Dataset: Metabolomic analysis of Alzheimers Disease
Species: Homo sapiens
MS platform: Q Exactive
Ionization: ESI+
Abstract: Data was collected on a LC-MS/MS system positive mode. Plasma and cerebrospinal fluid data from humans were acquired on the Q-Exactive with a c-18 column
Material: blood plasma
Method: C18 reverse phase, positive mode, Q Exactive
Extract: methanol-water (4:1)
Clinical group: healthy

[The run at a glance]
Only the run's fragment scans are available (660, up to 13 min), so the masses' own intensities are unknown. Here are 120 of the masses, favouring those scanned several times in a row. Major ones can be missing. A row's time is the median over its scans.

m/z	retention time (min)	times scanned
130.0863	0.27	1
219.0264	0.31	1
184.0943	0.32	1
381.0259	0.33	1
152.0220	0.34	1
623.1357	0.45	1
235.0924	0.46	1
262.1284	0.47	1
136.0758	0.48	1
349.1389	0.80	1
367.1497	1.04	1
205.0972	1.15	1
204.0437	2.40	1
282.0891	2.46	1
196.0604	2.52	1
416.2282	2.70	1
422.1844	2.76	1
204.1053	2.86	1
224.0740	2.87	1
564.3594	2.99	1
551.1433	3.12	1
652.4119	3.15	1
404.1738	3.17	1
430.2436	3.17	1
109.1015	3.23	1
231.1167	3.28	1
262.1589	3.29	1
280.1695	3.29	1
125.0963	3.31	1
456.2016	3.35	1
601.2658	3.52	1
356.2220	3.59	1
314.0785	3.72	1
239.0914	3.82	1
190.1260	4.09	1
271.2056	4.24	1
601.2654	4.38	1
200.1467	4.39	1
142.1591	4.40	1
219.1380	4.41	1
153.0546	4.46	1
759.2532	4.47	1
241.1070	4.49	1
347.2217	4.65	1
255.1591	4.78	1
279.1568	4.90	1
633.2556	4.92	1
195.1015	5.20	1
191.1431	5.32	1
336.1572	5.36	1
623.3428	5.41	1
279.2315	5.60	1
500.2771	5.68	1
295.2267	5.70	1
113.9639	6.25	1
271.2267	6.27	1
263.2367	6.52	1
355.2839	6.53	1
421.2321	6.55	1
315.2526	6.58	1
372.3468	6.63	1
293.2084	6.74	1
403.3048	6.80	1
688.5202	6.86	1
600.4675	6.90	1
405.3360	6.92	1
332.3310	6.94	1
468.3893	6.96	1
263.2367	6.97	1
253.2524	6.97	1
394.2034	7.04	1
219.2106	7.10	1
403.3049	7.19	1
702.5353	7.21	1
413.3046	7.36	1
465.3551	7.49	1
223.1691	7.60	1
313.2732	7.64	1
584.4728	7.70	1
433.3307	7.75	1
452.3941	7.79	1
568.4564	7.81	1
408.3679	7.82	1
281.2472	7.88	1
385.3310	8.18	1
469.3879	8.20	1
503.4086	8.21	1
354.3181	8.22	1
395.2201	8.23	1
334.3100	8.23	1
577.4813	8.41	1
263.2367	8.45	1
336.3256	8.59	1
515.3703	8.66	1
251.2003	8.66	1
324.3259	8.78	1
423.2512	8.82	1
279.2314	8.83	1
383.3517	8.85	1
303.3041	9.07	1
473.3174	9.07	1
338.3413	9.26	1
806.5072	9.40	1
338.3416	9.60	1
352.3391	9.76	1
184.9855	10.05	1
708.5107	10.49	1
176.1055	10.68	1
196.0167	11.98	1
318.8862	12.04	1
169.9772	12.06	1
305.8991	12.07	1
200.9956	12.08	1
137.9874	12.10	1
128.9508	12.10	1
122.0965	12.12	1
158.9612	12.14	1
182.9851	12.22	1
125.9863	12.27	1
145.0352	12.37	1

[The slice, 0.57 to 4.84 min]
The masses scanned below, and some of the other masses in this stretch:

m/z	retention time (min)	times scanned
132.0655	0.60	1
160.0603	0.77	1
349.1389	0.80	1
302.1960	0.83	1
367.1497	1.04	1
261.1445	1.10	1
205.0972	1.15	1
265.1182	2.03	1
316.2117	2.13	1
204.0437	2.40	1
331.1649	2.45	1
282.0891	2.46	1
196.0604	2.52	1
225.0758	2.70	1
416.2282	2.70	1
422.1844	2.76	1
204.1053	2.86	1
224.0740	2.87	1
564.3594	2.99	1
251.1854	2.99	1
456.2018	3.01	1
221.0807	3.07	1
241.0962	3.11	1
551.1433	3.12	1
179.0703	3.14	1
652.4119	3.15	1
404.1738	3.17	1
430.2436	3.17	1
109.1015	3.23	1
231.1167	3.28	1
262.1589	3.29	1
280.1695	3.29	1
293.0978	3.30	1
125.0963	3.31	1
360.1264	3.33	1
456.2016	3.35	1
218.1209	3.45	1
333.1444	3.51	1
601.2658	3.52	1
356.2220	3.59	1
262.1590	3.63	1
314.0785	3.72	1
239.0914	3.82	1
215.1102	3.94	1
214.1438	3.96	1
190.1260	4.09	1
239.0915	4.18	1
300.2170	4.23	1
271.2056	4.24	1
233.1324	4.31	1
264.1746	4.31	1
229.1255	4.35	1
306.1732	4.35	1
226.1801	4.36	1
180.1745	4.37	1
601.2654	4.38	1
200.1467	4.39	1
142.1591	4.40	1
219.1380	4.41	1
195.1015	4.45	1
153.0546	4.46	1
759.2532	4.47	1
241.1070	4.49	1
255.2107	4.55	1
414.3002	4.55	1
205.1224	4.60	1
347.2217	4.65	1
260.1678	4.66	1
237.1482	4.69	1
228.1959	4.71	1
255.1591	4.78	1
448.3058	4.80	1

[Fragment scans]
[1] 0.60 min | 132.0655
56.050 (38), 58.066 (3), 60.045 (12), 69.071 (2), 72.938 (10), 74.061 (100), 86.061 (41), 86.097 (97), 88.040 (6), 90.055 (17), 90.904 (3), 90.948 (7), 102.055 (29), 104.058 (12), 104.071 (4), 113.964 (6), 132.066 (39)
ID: Composition C5H10NO3+; not identified further.
Peak assignments: 132.066 = C5H10NO3+ (precursor) | 104.071 = C4H10NO2+ (loss of CO) | 102.055 = C4H8NO2+ (loss of CH2O) | 90.055 = C3H8NO2+ (loss of C2H2O) | 88.040 = C3H6NO2+ (loss of C2H4O) | 86.061 = C4H8NO+ (loss of CH2O2) | 74.061 = C3H8NO+ (loss of C2H2O2) | 60.045 = C2H6NO+ (loss of C3H4O2) | 56.050 = C3H6N+ (loss of C2H4O3)

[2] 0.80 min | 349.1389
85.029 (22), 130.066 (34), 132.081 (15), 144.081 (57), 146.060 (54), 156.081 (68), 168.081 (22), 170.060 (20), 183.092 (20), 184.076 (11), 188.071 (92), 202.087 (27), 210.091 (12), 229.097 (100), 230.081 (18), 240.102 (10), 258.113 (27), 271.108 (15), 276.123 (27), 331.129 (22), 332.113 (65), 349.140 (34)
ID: Ion C17H21N2O6+, likely [M+H]+ of C17H20N2O6; structure open.
Peak assignments: 349.140 = C17H21N2O6+ (precursor) | 332.113 = C17H18NO6+ (loss of NH3) | 331.129 = C17H19N2O5+ (loss of H2O) | 276.123 = C15H18NO4+ (loss of C2H3NO2) | 271.108 = C15H15N2O3+ (loss of C2H6O3) | 258.113 = C15H16NO3+ (loss of C2H5NO3) | 240.102 = C15H14NO2+ (loss of C2H7NO4) | 230.081 = C13H12NO3+ (loss of C4H9NO3) | 229.097 = C13H13N2O2+ (loss of C4H8O4) | 210.091 = C14H12NO+ (loss of C3H9NO5) | 202.087 = C12H12NO2+ (loss of C5H9NO4) | 188.071 = C11H10NO2+ (loss of C6H11NO4) | 184.076 = C12H10NO+ (loss of C5H11NO5) | 183.092 = C12H11N2+ (loss of C5H10O6) | 170.060 = C11H8NO+ (loss of C6H13NO5) | 168.081 = C12H10N+ (loss of C5H11NO6) | 156.081 = C11H10N+ (loss of C6H11NO6) | 146.060 = C9H8NO+ | 144.081 = C10H10N+ | 132.081 = C9H10N+ | 130.066 = C9H8N+ | 85.029 = C4H5O2+

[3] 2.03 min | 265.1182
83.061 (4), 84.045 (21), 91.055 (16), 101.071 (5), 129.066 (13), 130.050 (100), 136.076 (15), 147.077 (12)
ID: [M+H]+ of Phenylacetylglutamine (C13H16N2O4); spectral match. NC(=O)CCC(NC(=O)Cc1ccccc1)C(=O)O. Belongs to Carboxylic acids and derivatives.
Peak assignments: 147.077 = C5H11N2O3+ (piece *NC(CCC(N)=O)C(=O)O) | 136.076 = C8H10NO+ (piece *NC(=O)Cc1ccccc1) | 130.050 = C5H8NO3+ (piece *C(CCC(N)=O)C(=O)O) | 129.066 = C5H9N2O2+ (loss of C8H8O2) | 101.071 = C4H9N2O+ (loss of C9H8O3) | 91.055 = C7H7+ benzyl/tropylium | 84.045 = C4H6NO+ (loss of C9H11NO3) | 83.061 = C4H7N2+ (loss of C9H10O4)

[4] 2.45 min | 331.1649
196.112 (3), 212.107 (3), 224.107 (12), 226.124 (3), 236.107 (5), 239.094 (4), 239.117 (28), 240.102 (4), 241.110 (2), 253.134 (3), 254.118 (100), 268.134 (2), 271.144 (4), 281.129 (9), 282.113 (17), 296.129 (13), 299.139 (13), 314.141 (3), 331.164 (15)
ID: Ion C18H23N2O4+, likely [M+H]+ of C18H22N2O4; structure open.
Peak assignments: 331.164 = C18H23N2O4+ (precursor) | 299.139 = C17H19N2O3+ (loss of CH4O) | 296.129 = C18H18NO3+ (loss of H2O + NH3) | 282.113 = C17H16NO3+ | 281.129 = C17H17N2O2+ | 254.118 = C16H16NO2+ (loss of C2H7NO2) | 236.107 = C16H14NO+ | 224.107 = C15H14NO+ (loss of C3H9NO3)

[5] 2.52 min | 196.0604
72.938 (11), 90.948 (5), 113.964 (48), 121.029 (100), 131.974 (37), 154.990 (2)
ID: Composition C9H10NO4+; not identified further.
Peak assignments: 121.029 = C7H5O2+ (loss of C2H5NO2)

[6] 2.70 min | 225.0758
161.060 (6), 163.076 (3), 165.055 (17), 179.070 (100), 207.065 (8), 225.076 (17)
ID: Ion C11H13O5+, likely [M+H]+ of C11H12O5; structure open.
Peak assignments: 225.076 = C11H13O5+ (precursor) | 207.065 = C11H11O4+ (loss of H2O) | 179.070 = C10H11O3+ (loss of CH2O2) | 165.055 = C9H9O3+ (loss of C2H4O2) | 161.060 = C10H9O2+ (loss of CH2O2 + H2O)

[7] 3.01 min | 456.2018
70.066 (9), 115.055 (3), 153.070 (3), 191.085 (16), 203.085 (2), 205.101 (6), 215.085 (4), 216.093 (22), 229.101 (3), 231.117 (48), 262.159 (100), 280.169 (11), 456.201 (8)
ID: [M+H]+ of C25H29NO7; a weak lead is CNCCC=C1c2ccccc2CC(OC2OC(C(=O)O)C(O)C(O)C2O)c2ccccc21 or something close to it. Likely class: Organooxygen compounds.
Peak assignments: 456.201 = C25H30NO7+ (precursor) | 280.169 = C19H22NO+ (loss of C6H8O6) | 262.159 = C19H20N+ (loss of C6H10O7) | 231.117 = C18H15+ | 216.093 = C17H12+• | 205.101 = C16H13+ | 191.085 = C15H11+ | 70.066 = C4H8N+

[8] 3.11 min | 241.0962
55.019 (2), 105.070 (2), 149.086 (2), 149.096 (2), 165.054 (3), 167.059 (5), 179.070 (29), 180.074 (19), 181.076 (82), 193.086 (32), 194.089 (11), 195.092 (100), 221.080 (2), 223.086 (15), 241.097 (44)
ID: Best ion formula, uncertain: C14H13N2O2+.
Peak assignments: 241.097 = C14H13N2O2+ (precursor) | 223.086 = C14H11N2O+ (loss of H2O) | 195.092 = C13H11N2+ (loss of CH2O2) | 181.076 = C12H9N2+ (loss of C2H4O2)

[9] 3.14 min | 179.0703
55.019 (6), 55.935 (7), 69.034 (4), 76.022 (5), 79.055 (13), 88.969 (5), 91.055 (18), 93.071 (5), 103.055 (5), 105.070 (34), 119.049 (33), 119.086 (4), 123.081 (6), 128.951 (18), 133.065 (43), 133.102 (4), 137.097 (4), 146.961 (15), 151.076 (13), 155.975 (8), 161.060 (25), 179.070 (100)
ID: Composition C10H11O3+; not identified further.
Peak assignments: 179.070 = C10H11O3+ (precursor) | 161.060 = C10H9O2+ (loss of H2O) | 151.076 = C9H11O2+ (loss of CO) | 133.065 = C9H9O+ (loss of CH2O2) | 123.081 = C8H11O+ (loss of C2O2) | 119.049 = C8H7O+ (loss of C2H4O2) | 105.070 = C8H9+ (loss of C2H2O3) | 103.055 = C8H7+ (loss of C2H4O3) | 93.071 = C7H9+ (loss of C3H2O3) | 91.055 = C7H7+ (loss of C3H4O3) | 79.055 = C6H7+ (loss of C4H4O3) | 69.034 = C4H5O+ (loss of C6H6O2) | 55.019 = C3H3O+ (loss of C7H8O2)

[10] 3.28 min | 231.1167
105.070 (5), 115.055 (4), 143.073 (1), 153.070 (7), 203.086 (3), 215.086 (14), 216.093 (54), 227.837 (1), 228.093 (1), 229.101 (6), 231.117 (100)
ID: Composition C18H15+; not identified further.
Peak assignments: 231.117 = C18H15+ (precursor) | 216.093 = C17H12+• | 215.086 = C17H11+ (loss of CH4) | 203.086 = C16H11+ (loss of C2H4) | 153.070 = C12H9+ (loss of C6H6) | 115.055 = C9H7+ (loss of C9H8) | 105.070 = C8H9+ (loss of C10H6)

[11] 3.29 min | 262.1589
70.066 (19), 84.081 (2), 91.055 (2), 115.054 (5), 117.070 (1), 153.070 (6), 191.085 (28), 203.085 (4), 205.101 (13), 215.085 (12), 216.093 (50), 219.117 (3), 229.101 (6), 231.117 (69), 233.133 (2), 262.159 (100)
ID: Composition C19H20N+; not identified further. Likely class: Dibenzocycloheptenes.
Peak assignments: 262.159 = C19H20N+ (precursor) | 231.117 = C18H15+ (loss of CH5N) | 216.093 = C17H12+• | 205.101 = C16H13+ (loss of C3H7N) | 203.085 = C16H11+ (loss of C3H9N) | 191.085 = C15H11+ (loss of C4H9N) | 153.070 = C12H9+ (loss of C7H11N) | 115.054 = C9H7+ (loss of C10H13N) | 70.066 = C4H8N+ (loss of C15H12)

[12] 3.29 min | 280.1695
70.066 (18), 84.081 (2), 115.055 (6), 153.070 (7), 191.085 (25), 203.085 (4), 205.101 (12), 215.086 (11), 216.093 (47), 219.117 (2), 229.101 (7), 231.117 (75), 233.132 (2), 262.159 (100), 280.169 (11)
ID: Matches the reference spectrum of E-10-Hydroxynortriptyline. Formula C19H21NO, ion [M+H]+, structure CNCCC=C1c2ccccc2CC(O)c2ccccc21. Isomers are not excluded.
Peak assignments: 280.169 = C19H22NO+ (precursor) | 262.159 = C19H20N+ (loss of H2O) | 233.132 = C18H17+ (loss of CH5NO) | 231.117 = C18H15+ | 219.117 = C17H15+ (loss of C2H7NO) | 216.093 = C17H12+• | 205.101 = C16H13+ (loss of C3H9NO) | 203.085 = C16H11+ | 191.085 = C15H11+ (loss of C4H11NO) | 153.070 = C12H9+ (loss of C7H13NO) | 115.055 = C9H7+ (loss of C10H15NO) | 84.081 = C5H10N+ (loss of C14H12O) | 70.066 = C4H8N+

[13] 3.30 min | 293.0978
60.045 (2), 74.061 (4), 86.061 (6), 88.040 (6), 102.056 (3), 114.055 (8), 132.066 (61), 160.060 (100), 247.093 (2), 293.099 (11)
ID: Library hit: EDTA; C10H16N2O8; [M+H]+; OC(=O)CN(CCN(CC(=O)O)CC(=O)O)CC(=O)O. A positional isomer or stereoisomer could give the same spectrum. Compound class: Organic acids and derivatives > Carboxylic acids and derivatives.
Peak assignments: 293.099 = C10H17N2O8+ (precursor) | 247.093 = C9H15N2O6+ (loss of CH2O2) | 160.060 = C6H10NO4+ (piece *CCN(CC(=O)O)CC(=O)O) | 132.066 = C5H10NO3+ (loss of C5H7NO5) | 114.055 = C5H8NO2+ (loss of C5H9NO6) | 102.056 = C4H8NO2+ (loss of C6H9NO6) | 88.040 = C3H6NO2+ | 86.061 = C4H8NO+ | 74.061 = C3H8NO+ | 60.045 = C2H6NO+

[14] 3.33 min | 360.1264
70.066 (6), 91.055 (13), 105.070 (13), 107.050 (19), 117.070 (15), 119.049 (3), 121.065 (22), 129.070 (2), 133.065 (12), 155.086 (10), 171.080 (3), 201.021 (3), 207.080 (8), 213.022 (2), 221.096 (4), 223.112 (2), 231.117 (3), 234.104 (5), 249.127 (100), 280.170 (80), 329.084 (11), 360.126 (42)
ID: Ion C19H22NO4S+, likely [M+H]+ of C19H21NO4S; structure open. Likely class: Dibenzocycloheptenes.
Peak assignments: 360.126 = C19H22NO4S+ (precursor) | 329.084 = C18H17O4S+ (loss of CH5N) | 280.170 = C19H22NO+ (loss of SO3) | 249.127 = C18H17O+ (loss of CH5NO3S) | 207.080 = C15H11O+ (loss of C4H11NO3S) | 155.086 = C12H11+ | 133.065 = C9H9O+ | 121.065 = C8H9O+ | 117.070 = C9H9+ | 107.050 = C7H7O+ | 105.070 = C8H9+ | 91.055 = C7H7+ | 70.066 = C4H8N+
Ranked candidates for C19H21NO4S [M+H]+: CNCCC=C1c2ccccc2CCc2ccc(OS(=O)(=O)O)cc21 (in silico) 13% | CNCCC=C1c2ccccc2CCc2cc(OS(=O)(=O)O)ccc21 (in silico) 7% | other 80%

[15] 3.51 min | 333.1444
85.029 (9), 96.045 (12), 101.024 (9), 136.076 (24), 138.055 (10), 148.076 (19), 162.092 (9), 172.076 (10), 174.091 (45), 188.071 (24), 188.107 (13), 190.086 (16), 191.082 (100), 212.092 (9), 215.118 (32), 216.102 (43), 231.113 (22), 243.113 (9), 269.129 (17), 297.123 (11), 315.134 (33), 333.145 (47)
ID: Ion C17H21N2O5+, likely [M+H]+ of C17H20N2O5; structure open.
Peak assignments: 333.145 = C17H21N2O5+ (precursor) | 315.134 = C17H19N2O4+ (loss of H2O) | 297.123 = C17H17N2O3+ (loss of 2 H2O) | 269.129 = C16H17N2O2+ (loss of CH2O2 + H2O) | 243.113 = C14H15N2O2+ (loss of C3H6O3) | 231.113 = C13H15N2O2+ (loss of C4H6O3) | 216.102 = C13H14NO2+ (loss of C4H7NO3) | 215.118 = C13H15N2O+ (loss of C4H6O4) | 212.092 = C10H14NO4+ (loss of C7H7NO) | 191.082 = C10H11N2O2+ (loss of C7H10O3) | 190.086 = C11H12NO2+ (loss of C6H9NO3) | 188.107 = C12H14NO+ (loss of C5H7NO4) | 188.071 = C11H10NO2+ (loss of C6H11NO3) | 174.091 = C11H12NO+ (loss of C6H9NO4) | 172.076 = C11H10NO+ (loss of C6H11NO4) | 162.092 = C10H12NO+ (loss of C7H9NO4) | 148.076 = C9H10NO+ (loss of C8H11NO4) | 138.055 = C7H8NO2+ (loss of C10H13NO3) | 136.076 = C8H10NO+ (loss of C9H11NO4) | 101.024 = C4H5O3+ | 96.045 = C5H6NO+ | 85.029 = C4H5O2+

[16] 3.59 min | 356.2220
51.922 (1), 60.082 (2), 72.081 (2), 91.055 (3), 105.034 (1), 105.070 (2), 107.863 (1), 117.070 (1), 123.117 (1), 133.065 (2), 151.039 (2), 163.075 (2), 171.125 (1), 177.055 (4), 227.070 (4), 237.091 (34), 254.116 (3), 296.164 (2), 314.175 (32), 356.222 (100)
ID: Composition C22H30NO3+; not identified further. Likely class: Benzene and substituted derivatives.
Peak assignments: 356.222 = C22H30NO3+ (precursor) | 314.175 = C19H24NO3+ (loss of C3H6) | 296.164 = C19H22NO2+ (loss of C3H8O) | 227.070 = C14H11O3+ (loss of C8H19N) | 177.055 = C10H9O3+ (loss of C12H21N) | 163.075 = C10H11O2+ (loss of C12H19NO) | 151.039 = C8H7O3+ | 133.065 = C9H9O+ | 105.070 = C8H9+ | 105.034 = C7H5O+ | 91.055 = C7H7+ | 72.081 = C4H10N+ | 60.082 = C3H10N+

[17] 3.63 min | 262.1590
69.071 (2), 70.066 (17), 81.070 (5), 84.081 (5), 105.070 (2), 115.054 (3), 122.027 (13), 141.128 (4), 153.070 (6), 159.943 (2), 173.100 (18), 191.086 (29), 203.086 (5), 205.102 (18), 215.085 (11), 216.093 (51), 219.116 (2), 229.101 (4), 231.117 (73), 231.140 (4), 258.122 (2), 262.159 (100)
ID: Composition C19H20N+; not identified further. Likely class: Dibenzocycloheptenes.
Peak assignments: 262.159 = C19H20N+ (precursor) | 231.117 = C18H15+ (loss of CH5N) | 216.093 = C17H12+• | 205.102 = C16H13+ (loss of C3H7N) | 203.086 = C16H11+ (loss of C3H9N) | 191.086 = C15H11+ (loss of C4H9N) | 153.070 = C12H9+ (loss of C7H11N) | 115.054 = C9H7+ (loss of C10H13N) | 84.081 = C5H10N+ (loss of C14H10) | 81.070 = C6H9+ (loss of C13H11N) | 70.066 = C4H8N+ (loss of C15H12)

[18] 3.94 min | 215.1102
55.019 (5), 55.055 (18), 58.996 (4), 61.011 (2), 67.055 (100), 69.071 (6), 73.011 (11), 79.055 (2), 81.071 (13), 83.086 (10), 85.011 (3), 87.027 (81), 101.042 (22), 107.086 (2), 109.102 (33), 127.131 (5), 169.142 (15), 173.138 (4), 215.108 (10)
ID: Composition C11H19O2S+; not identified further.
Peak assignments: 109.102 = C8H13+ (loss of C3H6O2S) | 101.042 = C5H9S+ (loss of C6H10O2) | 87.027 = C4H7S+ (loss of C7H12O2) | 83.086 = C6H11+ (loss of C5H8O2S) | 81.071 = C6H9+ (loss of C5H10O2S) | 73.011 = C3H5S+ (loss of C8H14O2) | 69.071 = C5H9+ (loss of C6H10O2S) | 67.055 = C5H7+ (loss of C6H12O2S) | 55.055 = C4H7+ (loss of C7H12O2S) | 55.019 = C3H3O+ (loss of C8H16OS)
Ranked candidates for C11H18O2S [M+H]+: C=CC(=O)OCCCCCCC1CS1 (in silico) 11% | other 89%

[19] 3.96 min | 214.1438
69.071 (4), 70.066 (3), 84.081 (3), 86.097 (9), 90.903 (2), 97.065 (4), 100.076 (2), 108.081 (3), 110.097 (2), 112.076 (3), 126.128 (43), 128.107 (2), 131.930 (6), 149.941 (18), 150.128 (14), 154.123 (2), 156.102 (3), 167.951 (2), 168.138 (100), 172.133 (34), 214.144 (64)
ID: Ion C11H20NO3+, likely [M+H]+ of C11H19NO3; structure open. Likely class: Carboxylic acids and derivatives.
Peak assignments: 214.144 = C11H20NO3+ (precursor) | 172.133 = C9H18NO2+ (loss of C2H2O) | 168.138 = C10H18NO+ (loss of CH2O2) | 150.128 = C10H16N+ (loss of CH2O2 + H2O) | 126.128 = C8H16N+ (loss of C3H4O3) | 86.097 = C5H12N+ (loss of C6H8O3)
Ranked candidates for C11H19NO3 [M+H]+: 4-methyl-2-[[(Z)-4-oxopent-2-en-2-yl]amino]pentanoic acid, CC(=O)C=C(C)NC(CC(C)C)C(=O)O 30% | CCC(C)C(NC(C)=CC(C)=O)C(=O)O (in silico) 3% | other 67%

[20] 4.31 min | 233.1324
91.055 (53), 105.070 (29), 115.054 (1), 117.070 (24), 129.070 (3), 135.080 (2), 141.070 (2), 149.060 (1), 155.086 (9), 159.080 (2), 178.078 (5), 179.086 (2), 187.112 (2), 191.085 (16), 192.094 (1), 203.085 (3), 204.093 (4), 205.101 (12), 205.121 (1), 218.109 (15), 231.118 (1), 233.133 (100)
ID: Composition C18H17+; not identified further.
Peak assignments: 233.133 = C18H17+ (precursor) | 218.109 = C17H14+• | 205.101 = C16H13+ (loss of C2H4) | 203.085 = C16H11+ (loss of C2H6) | 191.085 = C15H11+ (loss of C3H6) | 179.086 = C14H11+ (loss of C4H6) | 155.086 = C12H11+ (loss of C6H6) | 129.070 = C10H9+ (loss of C8H8) | 117.070 = C9H9+ (loss of C9H8) | 105.070 = C8H9+ (loss of C10H8) | 91.055 = C7H7+ (loss of C11H10)

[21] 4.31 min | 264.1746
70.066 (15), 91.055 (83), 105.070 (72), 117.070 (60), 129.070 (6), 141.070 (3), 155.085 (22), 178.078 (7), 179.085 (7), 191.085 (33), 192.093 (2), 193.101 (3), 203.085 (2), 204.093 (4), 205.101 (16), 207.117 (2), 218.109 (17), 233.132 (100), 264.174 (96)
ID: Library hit: Nortriptyline; C19H21N; [M+H]+; CNCCC=C1c2ccccc2CCc2ccccc21. Class: Benzenoids > Dibenzocycloheptenes.
Peak assignments: 264.174 = C19H22N+ (precursor) | 233.132 = C18H17+ (loss of CH5N) | 218.109 = C17H14+• | 207.117 = C16H15+ (piece *C=C1c2ccccc2CCc2ccccc21) | 205.101 = C16H13+ (piece *C=C1c2ccccc2CCc2ccccc21) | 193.101 = C15H13+ (loss of C4H9N) | 191.085 = C15H11+ (loss of C4H11N) | 179.085 = C14H11+ (loss of C5H11N) | 155.085 = C12H11+ (loss of C7H11N) | 141.070 = C11H9+ (loss of C8H13N) | 129.070 = C10H9+ (loss of C9H13N) | 117.070 = C9H9+ (loss of C10H13N) | 105.070 = C8H9+ (loss of C11H13N) | 91.055 = C7H7+ benzyl/tropylium | 70.066 = C4H8N+ (loss of C15H14)

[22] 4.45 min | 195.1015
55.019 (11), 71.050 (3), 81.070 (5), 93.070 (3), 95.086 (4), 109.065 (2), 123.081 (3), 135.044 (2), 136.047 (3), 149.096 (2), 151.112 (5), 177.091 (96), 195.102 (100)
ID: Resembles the [M+H]+ spectrum of (3,5-dimethoxyphenyl)methan-1-ol (COc1cc(CO)cc(OC)c1, m/z 169.0859); the precursor differs by +C2H2. Formula C11H14O3, [M+H]+. Treat the relationship as a lead only.
Peak assignments: 195.102 = C11H15O3+ (precursor) | 177.091 = C11H13O2+ (loss of H2O) | 149.096 = C10H13O+ (loss of CH2O2) | 123.081 = C8H11O+ (loss of C3H4O2) | 109.065 = C7H9O+ (loss of C4H6O2) | 93.070 = C7H9+ (loss of C4H6O3)

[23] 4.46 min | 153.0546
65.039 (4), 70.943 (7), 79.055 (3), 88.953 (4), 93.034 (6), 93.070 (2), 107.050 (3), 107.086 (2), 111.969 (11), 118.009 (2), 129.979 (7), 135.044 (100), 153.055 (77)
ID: Composition C8H9O3+; not identified further.
Peak assignments: 153.055 = C8H9O3+ (precursor) | 135.044 = C8H7O2+ (loss of H2O) | 93.034 = C6H5O+ (loss of C2H4O2) | 65.039 = C5H5+ (loss of C3H4O3)

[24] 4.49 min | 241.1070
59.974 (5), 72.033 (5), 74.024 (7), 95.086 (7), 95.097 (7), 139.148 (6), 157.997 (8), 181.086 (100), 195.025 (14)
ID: Ion C12H17O5+, likely [M+H]+ of C12H16O5; structure open.
Peak assignments: 181.086 = C10H13O3+ (loss of C2H4O2) | 95.086 = C7H11+ (loss of C5H6O5)

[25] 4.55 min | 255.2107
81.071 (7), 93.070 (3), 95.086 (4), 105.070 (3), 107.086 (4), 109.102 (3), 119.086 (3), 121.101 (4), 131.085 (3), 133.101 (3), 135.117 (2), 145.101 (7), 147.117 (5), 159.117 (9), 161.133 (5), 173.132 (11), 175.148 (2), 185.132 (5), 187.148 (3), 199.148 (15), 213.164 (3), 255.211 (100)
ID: Composition C19H27+; not identified further.
Peak assignments: 255.211 = C19H27+ (precursor) | 213.164 = C16H21+ (loss of C3H6) | 199.148 = C15H19+ (loss of C4H8) | 187.148 = C14H19+ (loss of C5H8) | 185.132 = C14H17+ (loss of C5H10) | 175.148 = C13H19+ (loss of C6H8) | 173.132 = C13H17+ (loss of C6H10) | 161.133 = C12H17+ (loss of C7H10) | 159.117 = C12H15+ (loss of C7H12) | 147.117 = C11H15+ (loss of C8H12) | 145.101 = C11H13+ (loss of C8H14) | 135.117 = C10H15+ (loss of C9H12) | 133.101 = C10H13+ (loss of C9H14) | 131.085 = C10H11+ (loss of C9H16) | 121.101 = C9H13+ (loss of C10H14) | 119.086 = C9H11+ (loss of C10H16) | 109.102 = C8H13+ (loss of C11H14) | 107.086 = C8H11+ (loss of C11H16) | 105.070 = C8H9+ (loss of C11H18) | 95.086 = C7H11+ (loss of C12H16) | 93.070 = C7H9+ (loss of C12H18) | 81.071 = C6H9+ (loss of C13H18)

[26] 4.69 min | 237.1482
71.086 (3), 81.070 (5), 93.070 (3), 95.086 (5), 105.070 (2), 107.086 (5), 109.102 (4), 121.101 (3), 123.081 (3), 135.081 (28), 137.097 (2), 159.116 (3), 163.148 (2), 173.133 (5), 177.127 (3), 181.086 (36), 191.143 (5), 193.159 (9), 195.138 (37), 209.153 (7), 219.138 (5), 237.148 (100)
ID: Composition C14H21O3+; not identified further.
Peak assignments: 237.148 = C14H21O3+ (precursor) | 219.138 = C14H19O2+ (loss of H2O) | 209.153 = C13H21O2+ (loss of CO) | 195.138 = C12H19O2+ (loss of C2H2O) | 193.159 = C13H21O+ (loss of CO2) | 191.143 = C13H19O+ (loss of CH2O2) | 181.086 = C10H13O3+ (loss of C4H8) | 177.127 = C12H17O+ (loss of C2H4O2) | 173.133 = C13H17+ (loss of CH2O2 + H2O) | 163.148 = C12H19+ (loss of C2H2O3) | 159.116 = C12H15+ (loss of C2H6O3) | 137.097 = C9H13O+ (loss of C5H8O2) | 135.081 = C9H11O+ (loss of C5H10O2) | 123.081 = C8H11O+ (loss of C6H10O2) | 121.101 = C9H13+ (loss of C5H8O3) | 109.102 = C8H13+ (loss of C6H8O3) | 107.086 = C8H11+ (loss of C6H10O3) | 105.070 = C8H9+ (loss of C6H12O3) | 95.086 = C7H11+ (loss of C7H10O3) | 93.070 = C7H9+ (loss of C7H12O3) | 81.070 = C6H9+ (loss of C8H12O3) | 71.086 = C5H11+ (loss of C9H10O3)

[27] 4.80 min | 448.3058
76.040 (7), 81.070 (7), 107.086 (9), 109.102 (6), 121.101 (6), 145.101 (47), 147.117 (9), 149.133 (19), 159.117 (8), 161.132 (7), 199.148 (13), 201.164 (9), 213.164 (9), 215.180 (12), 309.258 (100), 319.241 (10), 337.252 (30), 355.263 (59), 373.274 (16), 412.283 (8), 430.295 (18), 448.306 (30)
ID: Composition C26H42NO5+; not identified further. Likely class: Steroids and steroid derivatives.
Peak assignments: 448.306 = C26H42NO5+ (precursor) | 430.295 = C26H40NO4+ (loss of H2O) | 373.274 = C24H37O3+ (loss of C2H5NO2) | 355.263 = C24H35O2+ (loss of C2H7NO3) | 337.252 = C24H33O+ | 309.258 = C23H33+ (loss of C3H9NO5) | 215.180 = C16H23+ | 213.164 = C16H21+ | 201.164 = C15H21+ | 199.148 = C15H19+ | 161.132 = C12H17+ | 159.117 = C12H15+ | 149.133 = C11H17+ | 147.117 = C11H15+ | 145.101 = C11H13+ | 121.101 = C9H13+ | 109.102 = C8H13+ | 107.086 = C8H11+ | 81.070 = C6H9+ | 76.040 = C2H6NO2+

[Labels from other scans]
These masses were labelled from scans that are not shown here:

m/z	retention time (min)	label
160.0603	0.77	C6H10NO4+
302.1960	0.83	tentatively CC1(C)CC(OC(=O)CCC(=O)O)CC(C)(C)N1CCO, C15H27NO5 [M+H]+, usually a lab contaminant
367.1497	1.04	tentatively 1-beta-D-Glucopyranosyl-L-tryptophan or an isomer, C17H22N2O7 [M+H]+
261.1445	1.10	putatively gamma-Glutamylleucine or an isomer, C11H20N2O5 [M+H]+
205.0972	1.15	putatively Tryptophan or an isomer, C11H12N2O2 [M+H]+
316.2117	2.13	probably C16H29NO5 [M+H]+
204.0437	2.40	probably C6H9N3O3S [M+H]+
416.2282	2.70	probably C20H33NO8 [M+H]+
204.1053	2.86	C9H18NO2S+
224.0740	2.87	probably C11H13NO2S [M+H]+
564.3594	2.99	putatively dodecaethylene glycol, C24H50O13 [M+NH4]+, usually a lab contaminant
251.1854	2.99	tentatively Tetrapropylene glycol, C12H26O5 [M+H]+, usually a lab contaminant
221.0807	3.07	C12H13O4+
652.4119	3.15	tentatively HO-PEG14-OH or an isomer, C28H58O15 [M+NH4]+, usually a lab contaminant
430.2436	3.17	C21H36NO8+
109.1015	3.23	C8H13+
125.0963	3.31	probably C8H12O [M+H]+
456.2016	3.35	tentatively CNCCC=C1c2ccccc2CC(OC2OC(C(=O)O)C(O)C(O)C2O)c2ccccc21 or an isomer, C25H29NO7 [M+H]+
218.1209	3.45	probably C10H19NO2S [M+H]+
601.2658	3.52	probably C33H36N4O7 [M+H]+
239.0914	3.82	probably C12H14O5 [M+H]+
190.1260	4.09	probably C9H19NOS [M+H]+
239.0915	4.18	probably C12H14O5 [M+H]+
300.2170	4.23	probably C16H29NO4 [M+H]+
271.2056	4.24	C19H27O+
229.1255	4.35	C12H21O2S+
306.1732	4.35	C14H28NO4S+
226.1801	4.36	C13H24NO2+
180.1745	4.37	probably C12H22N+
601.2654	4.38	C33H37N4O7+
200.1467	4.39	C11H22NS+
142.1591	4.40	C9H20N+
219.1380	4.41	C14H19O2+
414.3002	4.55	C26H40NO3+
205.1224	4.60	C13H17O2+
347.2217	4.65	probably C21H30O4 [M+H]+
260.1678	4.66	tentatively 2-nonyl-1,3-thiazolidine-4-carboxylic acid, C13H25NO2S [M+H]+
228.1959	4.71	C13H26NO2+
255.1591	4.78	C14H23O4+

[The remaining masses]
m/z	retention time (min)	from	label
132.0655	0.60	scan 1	C5H10NO3+
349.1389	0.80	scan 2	probably C17H20N2O6 [M+H]+
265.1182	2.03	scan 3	putatively Phenylacetylglutamine, C13H16N2O4 [M+H]+
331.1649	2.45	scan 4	probably C18H22N2O4 [M+H]+
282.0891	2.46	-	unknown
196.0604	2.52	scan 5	C9H10NO4+
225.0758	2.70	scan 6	probably C11H12O5 [M+H]+
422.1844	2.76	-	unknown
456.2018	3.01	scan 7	tentatively CNCCC=C1c2ccccc2CC(OC2OC(C(=O)O)C(O)C(O)C2O)c2ccccc21 or an isomer, C25H29NO7 [M+H]+
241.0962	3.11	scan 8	tentatively C14H13N2O2+
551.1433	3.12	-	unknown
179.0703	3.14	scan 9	C10H11O3+
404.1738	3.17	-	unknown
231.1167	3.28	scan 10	C18H15+
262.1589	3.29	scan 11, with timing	probably [M+H-H2O]+ of the molecule that gives 280.1695 (putatively E-10-Hydroxynortriptyline)
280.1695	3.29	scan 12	putatively E-10-Hydroxynortriptyline, C19H21NO [M+H]+
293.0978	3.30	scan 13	putatively EDTA, C10H16N2O8 [M+H]+, usually a lab contaminant
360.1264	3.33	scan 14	probably C19H21NO4S [M+H]+
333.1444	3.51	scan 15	probably C17H20N2O5 [M+H]+
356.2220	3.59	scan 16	C22H30NO3+
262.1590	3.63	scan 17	C19H20N+
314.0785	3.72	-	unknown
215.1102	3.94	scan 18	C11H19O2S+
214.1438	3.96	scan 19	probably C11H19NO3 [M+H]+
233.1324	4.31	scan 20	C18H17+
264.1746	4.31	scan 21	putatively Nortriptyline, C19H21N [M+H]+
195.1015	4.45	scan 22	probably C11H14O3 [M+H]+
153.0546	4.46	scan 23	C8H9O3+
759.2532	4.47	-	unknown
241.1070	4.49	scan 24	probably C12H16O5 [M+H]+
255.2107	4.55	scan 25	C19H27+
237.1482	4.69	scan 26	C14H21O3+
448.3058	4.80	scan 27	C26H42NO5+

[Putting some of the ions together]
- At 3.29 min, 2 masses probably come from one molecule, putatively E-10-Hydroxynortriptyline (C19H21NO): 280.1695 [M+H]+ and 262.1589 [M+H-H2O]+.